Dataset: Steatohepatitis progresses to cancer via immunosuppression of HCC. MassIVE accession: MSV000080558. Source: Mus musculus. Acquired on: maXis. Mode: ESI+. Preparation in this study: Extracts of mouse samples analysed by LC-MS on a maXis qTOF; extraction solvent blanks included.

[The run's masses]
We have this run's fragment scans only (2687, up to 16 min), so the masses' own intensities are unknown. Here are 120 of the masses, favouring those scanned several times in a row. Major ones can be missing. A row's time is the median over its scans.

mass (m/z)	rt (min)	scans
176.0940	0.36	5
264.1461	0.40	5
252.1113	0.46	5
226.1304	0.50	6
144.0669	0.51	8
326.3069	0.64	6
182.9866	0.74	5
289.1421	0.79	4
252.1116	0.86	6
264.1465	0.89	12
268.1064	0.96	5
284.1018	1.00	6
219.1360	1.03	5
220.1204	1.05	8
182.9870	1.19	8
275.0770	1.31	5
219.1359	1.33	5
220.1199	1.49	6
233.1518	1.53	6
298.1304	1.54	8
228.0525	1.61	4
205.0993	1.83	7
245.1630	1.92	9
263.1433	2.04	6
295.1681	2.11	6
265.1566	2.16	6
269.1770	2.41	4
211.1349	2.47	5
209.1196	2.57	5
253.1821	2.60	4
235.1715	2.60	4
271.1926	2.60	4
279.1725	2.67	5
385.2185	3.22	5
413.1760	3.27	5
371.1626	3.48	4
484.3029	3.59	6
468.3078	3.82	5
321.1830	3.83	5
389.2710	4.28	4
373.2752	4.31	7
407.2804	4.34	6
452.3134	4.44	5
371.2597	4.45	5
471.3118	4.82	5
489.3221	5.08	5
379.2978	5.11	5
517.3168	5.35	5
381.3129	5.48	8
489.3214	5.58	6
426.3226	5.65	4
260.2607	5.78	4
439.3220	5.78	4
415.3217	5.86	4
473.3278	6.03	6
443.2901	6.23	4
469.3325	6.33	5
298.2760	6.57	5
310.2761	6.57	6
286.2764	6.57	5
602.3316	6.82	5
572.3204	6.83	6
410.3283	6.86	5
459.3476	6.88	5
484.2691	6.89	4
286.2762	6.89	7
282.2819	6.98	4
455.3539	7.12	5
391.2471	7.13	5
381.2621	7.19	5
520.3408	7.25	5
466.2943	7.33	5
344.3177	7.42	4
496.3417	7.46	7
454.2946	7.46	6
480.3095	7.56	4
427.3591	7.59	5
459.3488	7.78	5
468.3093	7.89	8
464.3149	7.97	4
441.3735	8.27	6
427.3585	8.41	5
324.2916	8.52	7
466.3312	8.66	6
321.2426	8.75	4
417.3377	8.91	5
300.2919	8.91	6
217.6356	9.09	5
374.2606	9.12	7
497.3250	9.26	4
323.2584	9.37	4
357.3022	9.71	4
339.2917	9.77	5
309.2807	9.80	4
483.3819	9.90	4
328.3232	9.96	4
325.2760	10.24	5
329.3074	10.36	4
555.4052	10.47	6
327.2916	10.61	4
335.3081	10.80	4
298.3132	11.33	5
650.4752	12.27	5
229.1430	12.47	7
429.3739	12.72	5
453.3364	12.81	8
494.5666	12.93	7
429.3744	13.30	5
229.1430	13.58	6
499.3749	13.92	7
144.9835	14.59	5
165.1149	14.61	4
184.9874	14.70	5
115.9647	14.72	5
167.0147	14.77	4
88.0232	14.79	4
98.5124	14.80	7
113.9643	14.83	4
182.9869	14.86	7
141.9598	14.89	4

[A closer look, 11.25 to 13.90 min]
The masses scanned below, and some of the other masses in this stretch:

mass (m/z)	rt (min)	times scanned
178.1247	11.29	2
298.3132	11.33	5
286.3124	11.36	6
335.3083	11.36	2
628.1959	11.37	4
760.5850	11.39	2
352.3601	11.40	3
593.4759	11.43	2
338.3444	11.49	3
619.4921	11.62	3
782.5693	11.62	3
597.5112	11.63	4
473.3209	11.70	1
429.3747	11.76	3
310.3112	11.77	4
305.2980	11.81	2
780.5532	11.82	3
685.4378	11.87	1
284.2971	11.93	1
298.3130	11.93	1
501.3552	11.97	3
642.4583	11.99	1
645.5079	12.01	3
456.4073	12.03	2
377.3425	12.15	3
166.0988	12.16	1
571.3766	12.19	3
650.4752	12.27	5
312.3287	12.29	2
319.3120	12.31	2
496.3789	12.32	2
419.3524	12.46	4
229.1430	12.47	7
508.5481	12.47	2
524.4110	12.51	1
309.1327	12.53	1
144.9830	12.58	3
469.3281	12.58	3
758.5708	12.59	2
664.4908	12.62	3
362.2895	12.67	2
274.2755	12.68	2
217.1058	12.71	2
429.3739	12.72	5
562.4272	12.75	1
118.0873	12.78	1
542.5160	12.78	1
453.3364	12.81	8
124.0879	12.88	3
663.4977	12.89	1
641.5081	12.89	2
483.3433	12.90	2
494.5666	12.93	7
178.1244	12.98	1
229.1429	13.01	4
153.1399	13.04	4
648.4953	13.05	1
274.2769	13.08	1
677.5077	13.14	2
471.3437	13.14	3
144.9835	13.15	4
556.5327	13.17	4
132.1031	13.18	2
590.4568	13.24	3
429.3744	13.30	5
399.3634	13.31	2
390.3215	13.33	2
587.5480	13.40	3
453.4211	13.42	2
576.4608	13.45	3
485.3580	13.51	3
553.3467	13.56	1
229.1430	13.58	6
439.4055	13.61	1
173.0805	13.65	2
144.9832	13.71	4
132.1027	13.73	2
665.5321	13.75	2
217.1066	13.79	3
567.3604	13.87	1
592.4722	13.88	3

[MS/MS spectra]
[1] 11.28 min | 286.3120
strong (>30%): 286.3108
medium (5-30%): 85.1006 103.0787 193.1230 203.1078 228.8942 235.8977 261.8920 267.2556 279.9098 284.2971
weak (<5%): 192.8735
Best ion formula, uncertain: C18H40NO+. A better scan would help confirm this.

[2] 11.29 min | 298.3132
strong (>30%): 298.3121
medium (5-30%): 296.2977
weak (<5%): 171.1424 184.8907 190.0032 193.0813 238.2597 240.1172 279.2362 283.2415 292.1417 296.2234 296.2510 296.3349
The ion is C19H40NO+. A better scan would help confirm this.

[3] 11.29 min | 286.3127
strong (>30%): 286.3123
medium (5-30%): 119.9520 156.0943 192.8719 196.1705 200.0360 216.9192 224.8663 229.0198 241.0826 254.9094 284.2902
Best ion formula, uncertain: C18H40NO+. A better scan would help confirm this.

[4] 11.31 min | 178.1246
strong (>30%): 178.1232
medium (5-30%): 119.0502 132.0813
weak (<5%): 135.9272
The ion is C11H16NO+. A better scan would help confirm this. Confidence 0.93.
Assigned peaks:
  m/z 178.1232 C11H16NO+ precursor
  m/z 132.0813 C9H10N+ (loss of C2H6O)
  m/z 119.0502 C8H7O+ (loss of C3H9N)
Structure candidates for C11H16NO [M]+, most likely first:
  trimethyl(phenacyl)azanium, C[N+](C)(C)CC(=O)c1ccccc1: 0.16
  [(E)-2-(4-hydroxyphenyl)ethenyl]-trimethylazanium, C[N+](C)(C)C=Cc1ccc(O)cc1: 0.06
  trimethyl-(4-methylbenzoyl)azanium, Cc1ccc(C(=O)[N+](C)(C)C)cc1: 0.05
  (2-formylphenyl)methyl-trimethylazanium, C[N+](C)(C)Cc1ccccc1C=O: 0.04
  something else: 0.69

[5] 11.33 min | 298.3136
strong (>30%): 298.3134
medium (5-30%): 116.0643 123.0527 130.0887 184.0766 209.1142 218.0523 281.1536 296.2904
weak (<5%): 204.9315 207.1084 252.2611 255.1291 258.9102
Best ion formula, uncertain: C19H40NO+. A better scan would help confirm this.

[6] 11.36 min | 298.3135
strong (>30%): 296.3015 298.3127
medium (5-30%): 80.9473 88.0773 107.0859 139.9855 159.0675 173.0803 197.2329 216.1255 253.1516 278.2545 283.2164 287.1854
Best ion formula, uncertain: C19H40NO+. A better scan would help confirm this.

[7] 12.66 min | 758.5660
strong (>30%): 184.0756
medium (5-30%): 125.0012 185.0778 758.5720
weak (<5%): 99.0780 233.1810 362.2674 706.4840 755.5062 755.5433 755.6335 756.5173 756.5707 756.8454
Likely the lipid PC 34:2 (C42H80NO8P, [M+H]+). Confidence 0.75.
Assigned peaks:
  m/z 758.5720 C42H81NO8P+ precursor
  m/z 125.0012 C2H6O4P+

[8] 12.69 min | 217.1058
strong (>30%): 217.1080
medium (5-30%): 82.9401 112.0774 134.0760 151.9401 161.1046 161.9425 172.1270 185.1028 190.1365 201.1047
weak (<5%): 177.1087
Reads as inorganic or metal-containing ion. A better scan would help confirm this. Confidence 0.75.

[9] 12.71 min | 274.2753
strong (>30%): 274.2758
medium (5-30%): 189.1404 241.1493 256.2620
The ion is C16H36NO2+. A better scan would help confirm this.

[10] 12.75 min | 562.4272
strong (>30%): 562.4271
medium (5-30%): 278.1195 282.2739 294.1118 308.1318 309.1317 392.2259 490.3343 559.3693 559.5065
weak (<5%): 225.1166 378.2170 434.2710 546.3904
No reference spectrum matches. Candidate ion formulas, none certain: C37H56NO3+, score 0.22.

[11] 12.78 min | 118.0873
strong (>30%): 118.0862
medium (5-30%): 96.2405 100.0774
Best ion formula, uncertain: C5H12NO2+. A better scan would help confirm this. Confidence 0.86.
Assigned peaks:
  m/z 118.0862 C5H12NO2+ precursor
  m/z 100.0774 C5H10NO+ (loss of H2O)

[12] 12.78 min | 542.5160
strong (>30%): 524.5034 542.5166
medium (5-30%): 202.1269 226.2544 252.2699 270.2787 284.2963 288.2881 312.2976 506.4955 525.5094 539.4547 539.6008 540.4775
Ion C33H68NO4+, likely [M+H]+ of C33H67NO4; structure open. Confidence 0.82.
Assigned peaks:
  m/z 542.5166 C33H68NO4+ precursor
  m/z 524.5034 C33H66NO3+ (loss of H2O)
  m/z 506.4955 C33H64NO2+ (loss of 2 H2O)
  m/z 284.2963 C18H38NO+
  m/z 270.2787 C17H36NO+
  m/z 252.2699 C17H34N+
  m/z 226.2544 C15H32N+

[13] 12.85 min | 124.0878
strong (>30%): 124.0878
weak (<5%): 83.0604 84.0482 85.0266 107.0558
The ion is C6H10N3+.

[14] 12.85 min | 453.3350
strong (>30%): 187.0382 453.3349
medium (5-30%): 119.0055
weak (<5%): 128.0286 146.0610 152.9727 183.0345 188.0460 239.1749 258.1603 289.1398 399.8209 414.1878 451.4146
Best ion formula, uncertain: C30H45O3+. A better scan would help confirm this. Confidence 0.70.
Assigned peaks:
  m/z 453.3349 C30H45O3+ precursor
  m/z 187.0382 C11H7O3+

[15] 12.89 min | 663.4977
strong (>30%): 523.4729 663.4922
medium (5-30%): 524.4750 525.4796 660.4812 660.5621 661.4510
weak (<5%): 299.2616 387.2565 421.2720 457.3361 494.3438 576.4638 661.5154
Tentatively NAGlySer 15:0/16:0, CCCCCCCCCCCCCCC(=O)OC(CCCCCCCC)CCCCCCC(=O)NCC(=O)NC(CO)C(=O)O or a related isomer (C36H68N2O7, [M+Na]+). This ion alone may not settle the call. Confidence 0.69.
Assigned peaks:
  m/z 663.4922 C36H68N2NaO7+ precursor
  m/z 494.3438 C26H49NNaO6+
  m/z 421.2720 C21H38N2NaO5+

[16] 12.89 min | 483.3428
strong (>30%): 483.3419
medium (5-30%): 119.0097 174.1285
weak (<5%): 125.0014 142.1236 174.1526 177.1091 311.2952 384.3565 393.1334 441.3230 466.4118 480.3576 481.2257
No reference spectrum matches. No confident formula. Fragments with one fitting formula: 174.1285 C12H16N+.

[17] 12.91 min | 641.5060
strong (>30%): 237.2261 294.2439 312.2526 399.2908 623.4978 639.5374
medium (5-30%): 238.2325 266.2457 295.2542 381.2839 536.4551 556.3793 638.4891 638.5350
The ion is C36H69N2O7+. A better scan would help confirm this.

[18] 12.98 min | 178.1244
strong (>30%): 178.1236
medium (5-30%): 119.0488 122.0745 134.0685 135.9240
The ion is C11H16NO+. A better scan would help confirm this. Confidence 0.91.
Assigned peaks:
  m/z 178.1236 C11H16NO+ precursor
  m/z 119.0488 C8H7O+ (loss of C3H9N)

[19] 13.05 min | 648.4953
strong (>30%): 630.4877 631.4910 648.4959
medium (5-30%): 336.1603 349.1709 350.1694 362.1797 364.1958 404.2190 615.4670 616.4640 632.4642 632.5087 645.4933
Best ion formula, uncertain: C42H66NO4+. Confidence 0.57.
Assigned peaks:
  m/z 648.4959 C42H66NO4+ precursor
  m/z 632.4642 C41H62NO4+ (loss of CH4)
  m/z 630.4877 C42H64NO3+ (loss of H2O)
  m/z 336.1603 C21H22NO3+

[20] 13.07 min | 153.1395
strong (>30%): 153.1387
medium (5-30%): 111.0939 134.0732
Best ion formula, uncertain: C9H17N2+. A better scan would help confirm this.

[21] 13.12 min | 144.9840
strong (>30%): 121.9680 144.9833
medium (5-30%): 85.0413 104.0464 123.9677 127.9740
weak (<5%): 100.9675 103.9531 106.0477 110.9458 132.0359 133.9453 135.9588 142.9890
Best ion formula, uncertain: C5H2N2NaS+. A better scan would help confirm this. Some main peaks are unassigned, so the spectrum may be mixed.

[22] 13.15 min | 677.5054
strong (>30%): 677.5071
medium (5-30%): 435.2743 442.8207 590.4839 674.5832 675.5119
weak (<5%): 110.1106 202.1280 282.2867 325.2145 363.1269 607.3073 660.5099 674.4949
The ion is C37H70N2NaO7+. A better scan would help confirm this.

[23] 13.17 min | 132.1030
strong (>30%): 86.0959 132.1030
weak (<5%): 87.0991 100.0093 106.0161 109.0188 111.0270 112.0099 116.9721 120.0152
Tentatively Leucine, CC(C)CC(N)C(=O)O or a related isomer (C6H13NO2, [M+H]+). Confidence 0.56. Likely class: Carboxylic acids and derivatives. A better scan would help confirm this.
Assigned peaks:
  m/z 132.1030 C6H14NO2+ precursor
  m/z 86.0959 C5H12N+ (loss of CH2O2)

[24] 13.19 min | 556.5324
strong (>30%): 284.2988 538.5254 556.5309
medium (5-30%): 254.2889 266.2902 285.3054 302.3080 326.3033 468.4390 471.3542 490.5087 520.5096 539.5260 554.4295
Ion C34H70NO4+, likely [M+H]+ of C34H69NO4; structure open.

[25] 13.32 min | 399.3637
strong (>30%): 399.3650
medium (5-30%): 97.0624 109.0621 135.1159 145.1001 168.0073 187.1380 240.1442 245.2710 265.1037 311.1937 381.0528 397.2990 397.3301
Best ion formula, uncertain: C28H47O+. A better scan would help confirm this.

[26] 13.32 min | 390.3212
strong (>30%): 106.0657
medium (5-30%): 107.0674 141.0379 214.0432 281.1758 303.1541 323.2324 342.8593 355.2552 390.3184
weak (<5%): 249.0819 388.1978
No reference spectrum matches. Candidate ion formulas, none certain: C21H44NO5+, score 0.13. Fragments with one fitting formula: 106.0657 C7H8N+.

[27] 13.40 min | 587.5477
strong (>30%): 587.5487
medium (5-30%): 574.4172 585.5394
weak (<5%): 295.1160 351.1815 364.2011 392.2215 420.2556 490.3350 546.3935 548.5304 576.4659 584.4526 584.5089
Best ion formula, uncertain: C36H72N2NaO2+. This ion alone may not settle the call.

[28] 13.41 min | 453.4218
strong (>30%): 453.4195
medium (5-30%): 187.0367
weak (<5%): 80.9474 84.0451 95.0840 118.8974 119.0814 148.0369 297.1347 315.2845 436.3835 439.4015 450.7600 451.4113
Best ion formula, uncertain: C31H53N2+. A better scan would help confirm this.

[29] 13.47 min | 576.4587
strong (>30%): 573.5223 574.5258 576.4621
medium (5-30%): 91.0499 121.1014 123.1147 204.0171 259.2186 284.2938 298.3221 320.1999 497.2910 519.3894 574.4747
Best ion formula, uncertain: C33H63NNaO5+. This ion alone may not settle the call. Some main peaks are unassigned, so the spectrum may be mixed.

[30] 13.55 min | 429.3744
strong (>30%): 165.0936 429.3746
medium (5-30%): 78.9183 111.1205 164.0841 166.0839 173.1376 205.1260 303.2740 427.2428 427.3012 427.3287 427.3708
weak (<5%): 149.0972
The ion is C29H49O2+.

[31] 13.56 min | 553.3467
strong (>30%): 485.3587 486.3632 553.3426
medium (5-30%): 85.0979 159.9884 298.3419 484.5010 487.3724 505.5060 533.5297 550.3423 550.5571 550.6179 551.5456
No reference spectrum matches. No confident formula.

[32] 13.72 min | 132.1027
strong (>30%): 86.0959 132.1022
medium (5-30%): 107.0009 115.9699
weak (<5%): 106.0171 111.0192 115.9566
Tentatively Leucine, CC(C)CC(N)C(=O)O or a related isomer (C6H13NO2, [M+H]+). Confidence 0.63. Likely class: Carboxylic acids and derivatives.
Assigned peaks:
  m/z 132.1022 C6H14NO2+ precursor
  m/z 86.0959 C5H12N+ (loss of CH2O2)

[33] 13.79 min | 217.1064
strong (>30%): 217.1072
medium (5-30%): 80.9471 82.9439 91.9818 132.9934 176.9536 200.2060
Reads as inorganic or metal-containing ion. A better scan would help confirm this. Confidence 0.72.

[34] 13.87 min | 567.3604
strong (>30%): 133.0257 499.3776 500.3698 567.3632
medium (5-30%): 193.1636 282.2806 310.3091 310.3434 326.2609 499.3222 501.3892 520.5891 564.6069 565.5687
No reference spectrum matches. No confident formula.

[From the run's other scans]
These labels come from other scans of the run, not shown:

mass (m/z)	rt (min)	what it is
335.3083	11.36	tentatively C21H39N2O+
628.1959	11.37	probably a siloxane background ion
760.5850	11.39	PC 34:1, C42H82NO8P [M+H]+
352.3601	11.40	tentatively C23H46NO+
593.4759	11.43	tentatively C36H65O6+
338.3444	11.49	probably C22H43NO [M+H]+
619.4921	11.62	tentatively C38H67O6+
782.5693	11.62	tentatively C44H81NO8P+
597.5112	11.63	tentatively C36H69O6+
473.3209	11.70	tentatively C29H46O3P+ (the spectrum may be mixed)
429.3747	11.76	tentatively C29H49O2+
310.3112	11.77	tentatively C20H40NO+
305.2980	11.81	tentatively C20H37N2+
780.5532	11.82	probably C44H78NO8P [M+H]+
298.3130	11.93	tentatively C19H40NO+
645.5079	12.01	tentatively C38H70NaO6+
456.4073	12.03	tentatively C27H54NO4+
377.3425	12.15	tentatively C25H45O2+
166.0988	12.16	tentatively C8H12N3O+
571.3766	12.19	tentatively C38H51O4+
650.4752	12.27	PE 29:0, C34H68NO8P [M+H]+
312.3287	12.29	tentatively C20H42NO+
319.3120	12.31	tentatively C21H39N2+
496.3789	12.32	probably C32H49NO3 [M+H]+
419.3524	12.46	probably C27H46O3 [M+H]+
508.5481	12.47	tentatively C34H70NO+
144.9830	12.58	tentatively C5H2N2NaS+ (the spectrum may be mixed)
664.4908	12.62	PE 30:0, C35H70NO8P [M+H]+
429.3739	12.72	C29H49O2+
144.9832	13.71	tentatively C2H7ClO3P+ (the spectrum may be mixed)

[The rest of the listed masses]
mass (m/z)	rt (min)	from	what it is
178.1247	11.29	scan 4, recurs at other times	probably C11H16NO+ (perhaps background, or a peak's tail)
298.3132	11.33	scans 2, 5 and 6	probably C19H40NO+
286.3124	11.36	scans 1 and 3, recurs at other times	tentatively C18H40NO+ (perhaps background, or a peak's tail)
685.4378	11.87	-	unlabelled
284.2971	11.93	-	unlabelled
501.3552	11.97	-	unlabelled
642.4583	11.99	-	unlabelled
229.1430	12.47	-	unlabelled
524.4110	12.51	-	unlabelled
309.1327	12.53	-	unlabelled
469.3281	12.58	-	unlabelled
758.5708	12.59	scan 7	likely PC 34:2, C42H80NO8P [M+H]+
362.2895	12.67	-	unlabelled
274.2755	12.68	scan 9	probably C16H36NO2+
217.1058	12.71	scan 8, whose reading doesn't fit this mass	unlabelled
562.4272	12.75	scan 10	unlabelled
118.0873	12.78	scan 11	tentatively C5H12NO2+
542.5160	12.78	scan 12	probably C33H67NO4 [M+H]+
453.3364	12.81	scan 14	tentatively C30H45O3+
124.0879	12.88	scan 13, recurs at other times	probably C6H10N3+ (perhaps background, or a peak's tail)
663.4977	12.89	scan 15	tentatively NAGlySer 15:0/16:0 or an isomer, C36H68N2O7 [M+Na]+
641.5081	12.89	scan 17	probably C36H69N2O7+
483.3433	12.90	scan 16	unlabelled
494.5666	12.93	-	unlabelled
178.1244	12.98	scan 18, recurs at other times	probably C11H16NO+ (perhaps background, or a peak's tail)
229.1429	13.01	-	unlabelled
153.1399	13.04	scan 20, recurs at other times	tentatively C9H17N2+ (perhaps background, or a peak's tail)
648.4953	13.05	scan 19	tentatively C42H66NO4+
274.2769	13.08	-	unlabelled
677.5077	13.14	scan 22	probably C37H70N2NaO7+
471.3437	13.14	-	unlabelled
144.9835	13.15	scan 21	tentatively C5H2N2NaS+ (the spectrum may be mixed)
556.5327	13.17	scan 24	probably C34H69NO4 [M+H]+
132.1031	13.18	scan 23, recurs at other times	tentatively Leucine or an isomer, C6H13NO2 [M+H]+ (perhaps background, or a peak's tail)
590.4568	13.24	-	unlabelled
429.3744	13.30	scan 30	probably C29H49O2+
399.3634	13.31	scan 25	tentatively C28H47O+
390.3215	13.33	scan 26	unlabelled
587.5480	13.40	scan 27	tentatively C36H72N2NaO2+
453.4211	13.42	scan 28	tentatively C31H53N2+
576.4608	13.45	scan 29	tentatively C33H63NNaO5+ (the spectrum may be mixed)
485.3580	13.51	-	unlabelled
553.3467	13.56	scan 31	unlabelled
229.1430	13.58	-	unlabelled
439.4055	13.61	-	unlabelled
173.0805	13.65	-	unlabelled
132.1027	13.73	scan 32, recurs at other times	tentatively Leucine or an isomer, C6H13NO2 [M+H]+ (perhaps background, or a peak's tail)
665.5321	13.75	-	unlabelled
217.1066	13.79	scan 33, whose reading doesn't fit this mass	unlabelled
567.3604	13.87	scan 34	unlabelled
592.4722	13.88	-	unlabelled